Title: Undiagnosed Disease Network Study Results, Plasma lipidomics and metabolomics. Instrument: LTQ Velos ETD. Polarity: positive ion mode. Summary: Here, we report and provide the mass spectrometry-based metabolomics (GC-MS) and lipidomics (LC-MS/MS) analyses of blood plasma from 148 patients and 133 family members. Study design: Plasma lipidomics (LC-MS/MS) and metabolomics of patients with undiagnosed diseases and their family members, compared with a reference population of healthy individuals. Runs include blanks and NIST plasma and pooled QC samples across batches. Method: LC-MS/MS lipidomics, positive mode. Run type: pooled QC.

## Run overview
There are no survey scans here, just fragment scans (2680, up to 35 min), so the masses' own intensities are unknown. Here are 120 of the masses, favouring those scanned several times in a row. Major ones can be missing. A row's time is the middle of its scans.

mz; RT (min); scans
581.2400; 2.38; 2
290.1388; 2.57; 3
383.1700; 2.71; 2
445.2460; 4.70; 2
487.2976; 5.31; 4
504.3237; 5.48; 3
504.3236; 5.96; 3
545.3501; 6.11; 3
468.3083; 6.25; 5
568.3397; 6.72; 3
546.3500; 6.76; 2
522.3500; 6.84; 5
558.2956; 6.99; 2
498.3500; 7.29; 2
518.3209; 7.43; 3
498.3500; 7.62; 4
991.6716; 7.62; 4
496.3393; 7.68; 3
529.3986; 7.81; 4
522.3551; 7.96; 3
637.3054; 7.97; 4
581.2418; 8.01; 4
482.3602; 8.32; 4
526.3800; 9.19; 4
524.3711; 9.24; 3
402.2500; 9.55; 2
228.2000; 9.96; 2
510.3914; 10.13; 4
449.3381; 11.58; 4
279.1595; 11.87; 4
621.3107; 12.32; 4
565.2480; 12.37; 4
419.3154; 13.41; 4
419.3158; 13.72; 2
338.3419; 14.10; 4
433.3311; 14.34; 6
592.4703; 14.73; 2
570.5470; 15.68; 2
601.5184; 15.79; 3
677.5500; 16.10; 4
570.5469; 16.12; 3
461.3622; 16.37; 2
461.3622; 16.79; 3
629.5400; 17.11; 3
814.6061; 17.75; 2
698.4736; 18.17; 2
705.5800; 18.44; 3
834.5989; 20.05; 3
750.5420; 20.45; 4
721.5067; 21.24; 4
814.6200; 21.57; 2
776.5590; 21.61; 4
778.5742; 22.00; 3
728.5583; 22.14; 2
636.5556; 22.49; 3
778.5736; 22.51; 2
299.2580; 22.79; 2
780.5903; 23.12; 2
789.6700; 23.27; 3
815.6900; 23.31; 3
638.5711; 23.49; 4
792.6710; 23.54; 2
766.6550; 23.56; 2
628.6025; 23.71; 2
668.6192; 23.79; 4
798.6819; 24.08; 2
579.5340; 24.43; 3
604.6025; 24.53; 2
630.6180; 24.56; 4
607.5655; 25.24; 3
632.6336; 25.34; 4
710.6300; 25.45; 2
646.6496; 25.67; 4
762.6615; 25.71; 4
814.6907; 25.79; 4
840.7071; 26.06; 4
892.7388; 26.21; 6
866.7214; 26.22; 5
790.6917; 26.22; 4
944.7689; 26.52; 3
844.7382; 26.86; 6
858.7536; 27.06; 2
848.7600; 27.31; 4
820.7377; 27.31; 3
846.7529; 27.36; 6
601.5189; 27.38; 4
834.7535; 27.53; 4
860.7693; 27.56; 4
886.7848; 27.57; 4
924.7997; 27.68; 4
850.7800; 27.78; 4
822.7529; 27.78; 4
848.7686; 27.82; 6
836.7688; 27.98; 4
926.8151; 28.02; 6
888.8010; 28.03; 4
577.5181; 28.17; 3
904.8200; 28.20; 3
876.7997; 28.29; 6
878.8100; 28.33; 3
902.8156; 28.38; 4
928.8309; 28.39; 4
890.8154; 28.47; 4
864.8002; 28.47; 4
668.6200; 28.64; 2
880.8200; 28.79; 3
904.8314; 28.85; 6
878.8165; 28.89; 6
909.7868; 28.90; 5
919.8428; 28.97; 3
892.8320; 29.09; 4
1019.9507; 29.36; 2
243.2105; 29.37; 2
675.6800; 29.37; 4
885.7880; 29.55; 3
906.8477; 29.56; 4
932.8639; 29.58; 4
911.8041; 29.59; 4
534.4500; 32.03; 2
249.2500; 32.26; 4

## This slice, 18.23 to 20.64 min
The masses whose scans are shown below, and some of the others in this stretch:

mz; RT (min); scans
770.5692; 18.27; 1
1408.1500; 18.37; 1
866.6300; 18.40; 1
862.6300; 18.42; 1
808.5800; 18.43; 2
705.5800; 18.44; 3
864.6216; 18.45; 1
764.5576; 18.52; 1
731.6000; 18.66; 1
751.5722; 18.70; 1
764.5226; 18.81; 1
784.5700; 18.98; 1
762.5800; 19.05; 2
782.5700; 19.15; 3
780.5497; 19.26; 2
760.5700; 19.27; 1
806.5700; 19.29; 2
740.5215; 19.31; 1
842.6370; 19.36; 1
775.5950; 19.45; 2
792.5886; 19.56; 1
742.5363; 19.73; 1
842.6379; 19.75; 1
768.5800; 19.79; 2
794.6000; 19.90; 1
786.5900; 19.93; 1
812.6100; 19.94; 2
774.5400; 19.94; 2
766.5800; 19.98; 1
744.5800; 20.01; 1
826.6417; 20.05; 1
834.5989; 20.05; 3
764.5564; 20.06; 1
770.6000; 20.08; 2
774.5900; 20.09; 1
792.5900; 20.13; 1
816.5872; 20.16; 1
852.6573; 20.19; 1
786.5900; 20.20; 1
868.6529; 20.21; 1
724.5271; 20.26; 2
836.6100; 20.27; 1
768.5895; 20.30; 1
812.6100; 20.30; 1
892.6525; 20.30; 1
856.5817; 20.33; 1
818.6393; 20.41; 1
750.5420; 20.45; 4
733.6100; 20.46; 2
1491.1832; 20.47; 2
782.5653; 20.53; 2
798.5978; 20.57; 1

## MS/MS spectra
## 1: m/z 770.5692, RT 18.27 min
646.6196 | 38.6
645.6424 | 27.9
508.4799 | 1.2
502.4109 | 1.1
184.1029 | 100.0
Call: Best ion formula, uncertain: C43H81NO8P+.

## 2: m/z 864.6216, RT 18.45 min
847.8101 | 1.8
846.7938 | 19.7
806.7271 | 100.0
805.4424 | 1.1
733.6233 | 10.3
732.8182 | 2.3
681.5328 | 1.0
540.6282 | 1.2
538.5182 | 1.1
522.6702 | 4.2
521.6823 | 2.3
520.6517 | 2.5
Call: Best ion formula, uncertain: C46H88NO13+. What was isolated is the M+2 isotope of that ion.

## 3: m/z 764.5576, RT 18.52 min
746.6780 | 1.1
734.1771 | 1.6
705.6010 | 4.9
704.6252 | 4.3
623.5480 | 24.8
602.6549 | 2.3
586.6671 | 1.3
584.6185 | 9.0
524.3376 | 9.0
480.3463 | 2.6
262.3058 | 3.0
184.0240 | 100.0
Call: Best ion formula, uncertain: C44H79NO7P+. A better scan would help confirm this.

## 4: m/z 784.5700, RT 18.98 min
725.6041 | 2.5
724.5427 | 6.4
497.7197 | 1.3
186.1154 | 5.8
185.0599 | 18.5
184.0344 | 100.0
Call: Best ion formula, uncertain: C42H82NNaO8P+. What was isolated is the M+2 isotope of that ion. Confidence 0.57.

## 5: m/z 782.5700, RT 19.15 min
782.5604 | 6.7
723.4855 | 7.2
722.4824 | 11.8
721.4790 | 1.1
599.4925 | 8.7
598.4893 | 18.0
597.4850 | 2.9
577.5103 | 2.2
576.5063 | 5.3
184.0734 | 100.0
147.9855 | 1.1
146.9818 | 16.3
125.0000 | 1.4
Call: Best ion formula, uncertain: C42H82NNaO8P+. Confidence 0.64. Likely class: Glycerophospholipids.
Peak formulas, by exact mass: 146.9818: C2H5NaO4P+; 782.5604: precursor

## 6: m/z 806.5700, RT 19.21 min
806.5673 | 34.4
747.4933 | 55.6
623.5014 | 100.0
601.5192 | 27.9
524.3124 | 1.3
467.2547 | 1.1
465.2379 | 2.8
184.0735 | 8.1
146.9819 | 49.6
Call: Likely the lipid PC 36:3 (C44H82NO8P, [M+Na]+). Confidence 0.84.
Peak formulas, by exact mass: 146.9819: C2H5NaO4P+; 601.5192: C39H69O4+; 747.4933: C41H73NaO8P+ loss of C3H9N; 806.5673: precursor

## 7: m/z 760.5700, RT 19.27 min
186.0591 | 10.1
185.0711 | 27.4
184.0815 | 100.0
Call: Best ion formula, uncertain: C45H78NO8+.
Peak formulas, by exact mass: 184.0815: C5H14NO6+

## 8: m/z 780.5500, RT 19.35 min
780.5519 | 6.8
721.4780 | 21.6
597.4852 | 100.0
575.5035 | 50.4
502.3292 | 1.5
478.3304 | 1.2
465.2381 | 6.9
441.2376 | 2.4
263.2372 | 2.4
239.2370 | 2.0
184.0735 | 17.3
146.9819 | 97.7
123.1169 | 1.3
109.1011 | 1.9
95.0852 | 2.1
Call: Likely formula C42H80NO8P ([M+Na]+, ion C42H80NNaO8P+). Confidence 0.83. Likely class: Glycerophospholipids.
Peak formulas, by exact mass: 146.9819: C2H5NaO4P+; 465.2381: C23H39NaO6P+; 575.5035: C37H67O4+; 721.4780: C39H71NaO8P+ loss of C3H9N; 780.5519: precursor

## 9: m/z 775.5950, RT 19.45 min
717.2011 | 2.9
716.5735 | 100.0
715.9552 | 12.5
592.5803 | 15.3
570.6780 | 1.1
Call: A weak lead: PC 34:2, C42H80NO8P, [M+NH4]+. Confidence 0.59.

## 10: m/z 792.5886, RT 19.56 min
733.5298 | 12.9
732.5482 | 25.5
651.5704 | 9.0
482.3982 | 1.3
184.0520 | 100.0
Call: Likely the lipid PC 38:4 (C46H84NO8P, [M+H-H2O]+). Confidence 0.72.
Peak formulas, by exact mass: 651.5704: C44H75O3+; 732.5482: C44H77O6P+•

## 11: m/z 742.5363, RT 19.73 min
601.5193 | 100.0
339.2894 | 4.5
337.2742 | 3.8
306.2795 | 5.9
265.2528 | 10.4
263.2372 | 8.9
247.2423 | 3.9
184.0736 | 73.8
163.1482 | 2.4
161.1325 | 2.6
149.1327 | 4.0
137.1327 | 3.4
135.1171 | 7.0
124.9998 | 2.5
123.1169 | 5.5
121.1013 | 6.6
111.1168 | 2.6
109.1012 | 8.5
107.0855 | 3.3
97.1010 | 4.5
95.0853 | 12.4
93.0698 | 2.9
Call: Composition C41H77NO8P+; not identified further. Confidence 1.00.
Peak formulas, by exact mass: 95.0853: C7H11+; 97.1010: C7H13+; 109.1012: C8H13+; 121.1013: C9H13+; 123.1169: C9H15+; 135.1171: C10H15+; 184.0736: C5H15NO4P+; 263.2372: C18H31O+; 265.2528: C18H33O+; 306.2795: C20H36NO+; 339.2894: C21H39O3+; 601.5193: C39H69O4+

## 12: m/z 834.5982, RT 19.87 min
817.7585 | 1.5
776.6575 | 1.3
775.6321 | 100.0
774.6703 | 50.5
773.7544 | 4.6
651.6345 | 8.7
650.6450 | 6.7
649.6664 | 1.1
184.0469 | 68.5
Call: Best ion formula, uncertain: C48H85NO8P+. A better scan would help confirm this.

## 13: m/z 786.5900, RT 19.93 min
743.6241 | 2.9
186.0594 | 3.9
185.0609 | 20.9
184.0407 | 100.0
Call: Best ion formula, uncertain: C44H83NO8P+. What was isolated is the M+2 isotope of that ion.

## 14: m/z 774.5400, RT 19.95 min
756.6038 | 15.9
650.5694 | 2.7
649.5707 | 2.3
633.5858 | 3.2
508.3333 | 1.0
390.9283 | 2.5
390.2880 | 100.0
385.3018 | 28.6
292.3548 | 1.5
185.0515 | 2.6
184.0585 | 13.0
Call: Best ion formula, uncertain: C45H77NO7P+. A better scan would help confirm this. Confidence 0.73.

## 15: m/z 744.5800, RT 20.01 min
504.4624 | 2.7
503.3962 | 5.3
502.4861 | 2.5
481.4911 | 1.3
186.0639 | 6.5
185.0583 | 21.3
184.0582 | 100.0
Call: Best ion formula, uncertain: C42H81NO7P+. What was isolated is the M+2 isotope of that ion.

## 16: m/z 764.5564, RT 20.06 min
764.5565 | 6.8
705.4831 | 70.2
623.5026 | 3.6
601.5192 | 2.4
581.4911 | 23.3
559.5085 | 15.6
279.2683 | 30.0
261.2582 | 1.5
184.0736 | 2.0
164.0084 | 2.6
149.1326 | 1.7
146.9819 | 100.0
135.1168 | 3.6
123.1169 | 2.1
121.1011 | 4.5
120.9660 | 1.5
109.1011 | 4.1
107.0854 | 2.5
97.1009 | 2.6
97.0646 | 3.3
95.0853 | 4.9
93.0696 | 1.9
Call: Likely formula C42H80NO7P ([M+Na]+, ion C42H80NNaO7P+). Confidence 0.98.
Peak formulas, by exact mass: 95.0853: C7H11+; 109.1011: C8H13+; 121.1011: C9H13+; 146.9819: C2H5NaO4P+; 279.2683: C19H35O+; 559.5085: C37H67O3+; 705.4831: C39H71NaO7P+ loss of C3H9N; 764.5565: precursor

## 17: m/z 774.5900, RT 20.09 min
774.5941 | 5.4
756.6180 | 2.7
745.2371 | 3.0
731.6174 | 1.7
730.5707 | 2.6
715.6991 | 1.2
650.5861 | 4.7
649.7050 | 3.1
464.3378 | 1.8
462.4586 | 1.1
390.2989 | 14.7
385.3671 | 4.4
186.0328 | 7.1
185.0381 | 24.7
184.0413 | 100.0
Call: Best ion formula, uncertain: C46H80NO8+. A better scan would help confirm this. Some main peaks are unassigned, so the spectrum may be mixed.

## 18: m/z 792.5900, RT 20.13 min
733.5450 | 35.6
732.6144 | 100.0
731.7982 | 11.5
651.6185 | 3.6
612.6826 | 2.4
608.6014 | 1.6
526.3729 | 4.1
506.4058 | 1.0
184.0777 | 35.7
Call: Best ion formula, uncertain: C46H83NO7P+. A better scan would help confirm this.

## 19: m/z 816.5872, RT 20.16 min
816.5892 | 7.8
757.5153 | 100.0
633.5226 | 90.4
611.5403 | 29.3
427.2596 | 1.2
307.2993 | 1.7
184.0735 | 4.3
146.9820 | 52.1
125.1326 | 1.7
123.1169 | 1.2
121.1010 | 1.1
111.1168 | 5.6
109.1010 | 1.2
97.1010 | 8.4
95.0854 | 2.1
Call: Likely formula C46H84NO7P ([M+Na]+, ion C46H84NNaO7P+). Confidence 0.95.
Peak formulas, by exact mass: 97.1010: C7H13+; 111.1168: C8H15+; 146.9820: C2H5NaO4P+; 611.5403: C41H71O3+; 757.5153: C43H75NaO7P+ loss of C3H9N; 816.5892: precursor

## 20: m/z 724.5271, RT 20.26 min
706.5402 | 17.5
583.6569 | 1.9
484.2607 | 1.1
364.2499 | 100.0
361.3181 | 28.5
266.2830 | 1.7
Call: Best ion formula, uncertain: C41H75NO7P+.

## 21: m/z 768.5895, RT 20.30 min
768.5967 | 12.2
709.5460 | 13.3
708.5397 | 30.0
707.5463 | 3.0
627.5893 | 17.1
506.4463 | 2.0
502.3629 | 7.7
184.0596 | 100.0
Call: A weak lead: PC 36:2, C44H84NO8P, [M+H-H2O]+. Confidence 0.70.
Peak formulas, by exact mass: 184.0596: C8H10NO4+; 768.5967: precursor

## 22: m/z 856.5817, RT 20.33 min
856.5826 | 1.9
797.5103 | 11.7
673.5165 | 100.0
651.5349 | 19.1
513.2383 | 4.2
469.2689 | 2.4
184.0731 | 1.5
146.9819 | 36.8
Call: A weak lead: PC 40:6, C48H84NO8P, [M+Na]+. Confidence 0.61.
Peak formulas, by exact mass: 146.9819: C2H5NaO4P+; 513.2383: C27H39NaO6P+; 797.5103: C45H75NaO8P+ loss of C3H9N; 856.5826: precursor

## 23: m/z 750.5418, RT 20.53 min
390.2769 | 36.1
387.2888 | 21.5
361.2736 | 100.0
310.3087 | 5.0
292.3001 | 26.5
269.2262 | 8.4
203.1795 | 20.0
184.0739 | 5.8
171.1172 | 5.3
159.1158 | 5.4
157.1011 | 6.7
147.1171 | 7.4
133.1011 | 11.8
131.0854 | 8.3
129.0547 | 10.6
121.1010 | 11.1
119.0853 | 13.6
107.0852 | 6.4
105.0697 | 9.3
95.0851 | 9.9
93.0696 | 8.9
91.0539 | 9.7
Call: Composition C43H77NO7P+; not identified further. Confidence 1.00.
Peak formulas, by exact mass: 91.0539: C7H7+; 93.0696: C7H9+; 95.0851: C7H11+; 105.0697: C8H9+; 107.0852: C8H11+; 119.0853: C9H11+; 121.1010: C9H13+; 129.0547: C6H9O3+; 131.0854: C10H11+; 133.1011: C10H13+; 147.1171: C11H15+; 157.1011: C12H13+; 159.1158: C12H15+; 171.1172: C13H15+; 184.0739: C5H15NO4P+; 203.1795: C15H23+; 269.2262: C20H29+; 292.3001: C20H38N+; 361.2736: C23H37O3+; 387.2888: C25H39O3+; 390.2769: C20H41NO4P+

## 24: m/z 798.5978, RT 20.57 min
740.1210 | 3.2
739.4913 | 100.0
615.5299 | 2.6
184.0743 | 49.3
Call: Best ion formula, uncertain: C45H85NO8P+. A better scan would help confirm this. Some main peaks are unassigned, so the spectrum may be mixed.

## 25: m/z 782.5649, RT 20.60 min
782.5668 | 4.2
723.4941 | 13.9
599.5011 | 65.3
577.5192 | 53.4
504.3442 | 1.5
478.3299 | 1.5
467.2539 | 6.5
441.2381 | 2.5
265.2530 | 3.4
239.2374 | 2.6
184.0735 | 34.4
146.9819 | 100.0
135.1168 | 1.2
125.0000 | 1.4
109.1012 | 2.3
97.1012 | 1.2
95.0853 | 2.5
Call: [M+Na]+ of PC 34:1, C42H82NO8P. Confidence 0.97.
Peak formulas, by exact mass: 146.9819: C2H5NaO4P+; 467.2539: C23H41NaO6P+; 577.5192: C37H69O4+; 723.4941: C39H73NaO8P+ loss of C3H9N; 782.5668: precursor

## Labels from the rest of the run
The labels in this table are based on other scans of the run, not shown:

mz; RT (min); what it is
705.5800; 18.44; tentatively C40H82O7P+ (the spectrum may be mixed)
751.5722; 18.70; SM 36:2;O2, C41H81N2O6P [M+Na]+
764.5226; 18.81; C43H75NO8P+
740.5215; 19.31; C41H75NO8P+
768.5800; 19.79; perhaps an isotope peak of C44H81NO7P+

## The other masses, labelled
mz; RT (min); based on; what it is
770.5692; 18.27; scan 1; tentatively C43H81NO8P+
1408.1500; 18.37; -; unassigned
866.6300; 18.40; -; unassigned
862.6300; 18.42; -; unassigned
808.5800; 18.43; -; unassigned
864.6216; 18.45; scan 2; perhaps an isotope peak of C46H88NO13+
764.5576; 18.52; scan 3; tentatively C44H79NO7P+
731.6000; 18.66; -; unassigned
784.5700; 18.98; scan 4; perhaps an isotope peak of C42H82NNaO8P+
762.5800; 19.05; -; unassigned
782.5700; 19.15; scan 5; tentatively C42H82NNaO8P+
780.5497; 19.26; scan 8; probably C42H80NO8P [M+Na]+
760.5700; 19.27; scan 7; tentatively C45H78NO8+
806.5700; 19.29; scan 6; likely PC 36:3, C44H82NO8P [M+Na]+
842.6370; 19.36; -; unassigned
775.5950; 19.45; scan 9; tentatively PC 34:2, C42H80NO8P [M+NH4]+
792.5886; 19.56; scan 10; likely PC 38:4, C46H84NO8P [M+H-H2O]+
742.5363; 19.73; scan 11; C41H77NO8P+
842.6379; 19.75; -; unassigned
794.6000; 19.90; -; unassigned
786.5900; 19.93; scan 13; perhaps an isotope peak of C44H83NO8P+
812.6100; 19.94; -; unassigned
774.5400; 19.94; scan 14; tentatively C45H77NO7P+
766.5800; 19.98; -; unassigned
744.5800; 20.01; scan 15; perhaps an isotope peak of C42H81NO7P+
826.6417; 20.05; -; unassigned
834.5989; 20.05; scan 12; tentatively C48H85NO8P+
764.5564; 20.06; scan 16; probably C42H80NO7P [M+Na]+
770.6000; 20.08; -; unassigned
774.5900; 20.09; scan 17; tentatively C46H80NO8+ (the spectrum may be mixed)
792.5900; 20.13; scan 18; tentatively C46H83NO7P+
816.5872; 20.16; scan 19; probably C46H84NO7P [M+Na]+
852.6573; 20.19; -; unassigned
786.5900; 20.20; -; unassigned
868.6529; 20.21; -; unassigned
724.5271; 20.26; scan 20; tentatively C41H75NO7P+
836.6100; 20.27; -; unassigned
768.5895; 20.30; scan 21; tentatively PC 36:2, C44H84NO8P [M+H-H2O]+
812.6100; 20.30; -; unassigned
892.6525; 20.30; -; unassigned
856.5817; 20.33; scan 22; tentatively PC 40:6, C48H84NO8P [M+Na]+
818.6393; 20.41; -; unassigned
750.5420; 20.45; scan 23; C43H77NO7P+
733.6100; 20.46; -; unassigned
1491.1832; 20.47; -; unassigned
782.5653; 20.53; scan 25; PC 34:1, C42H82NO8P [M+Na]+
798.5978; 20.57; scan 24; tentatively C45H85NO8P+ (the spectrum may be mixed)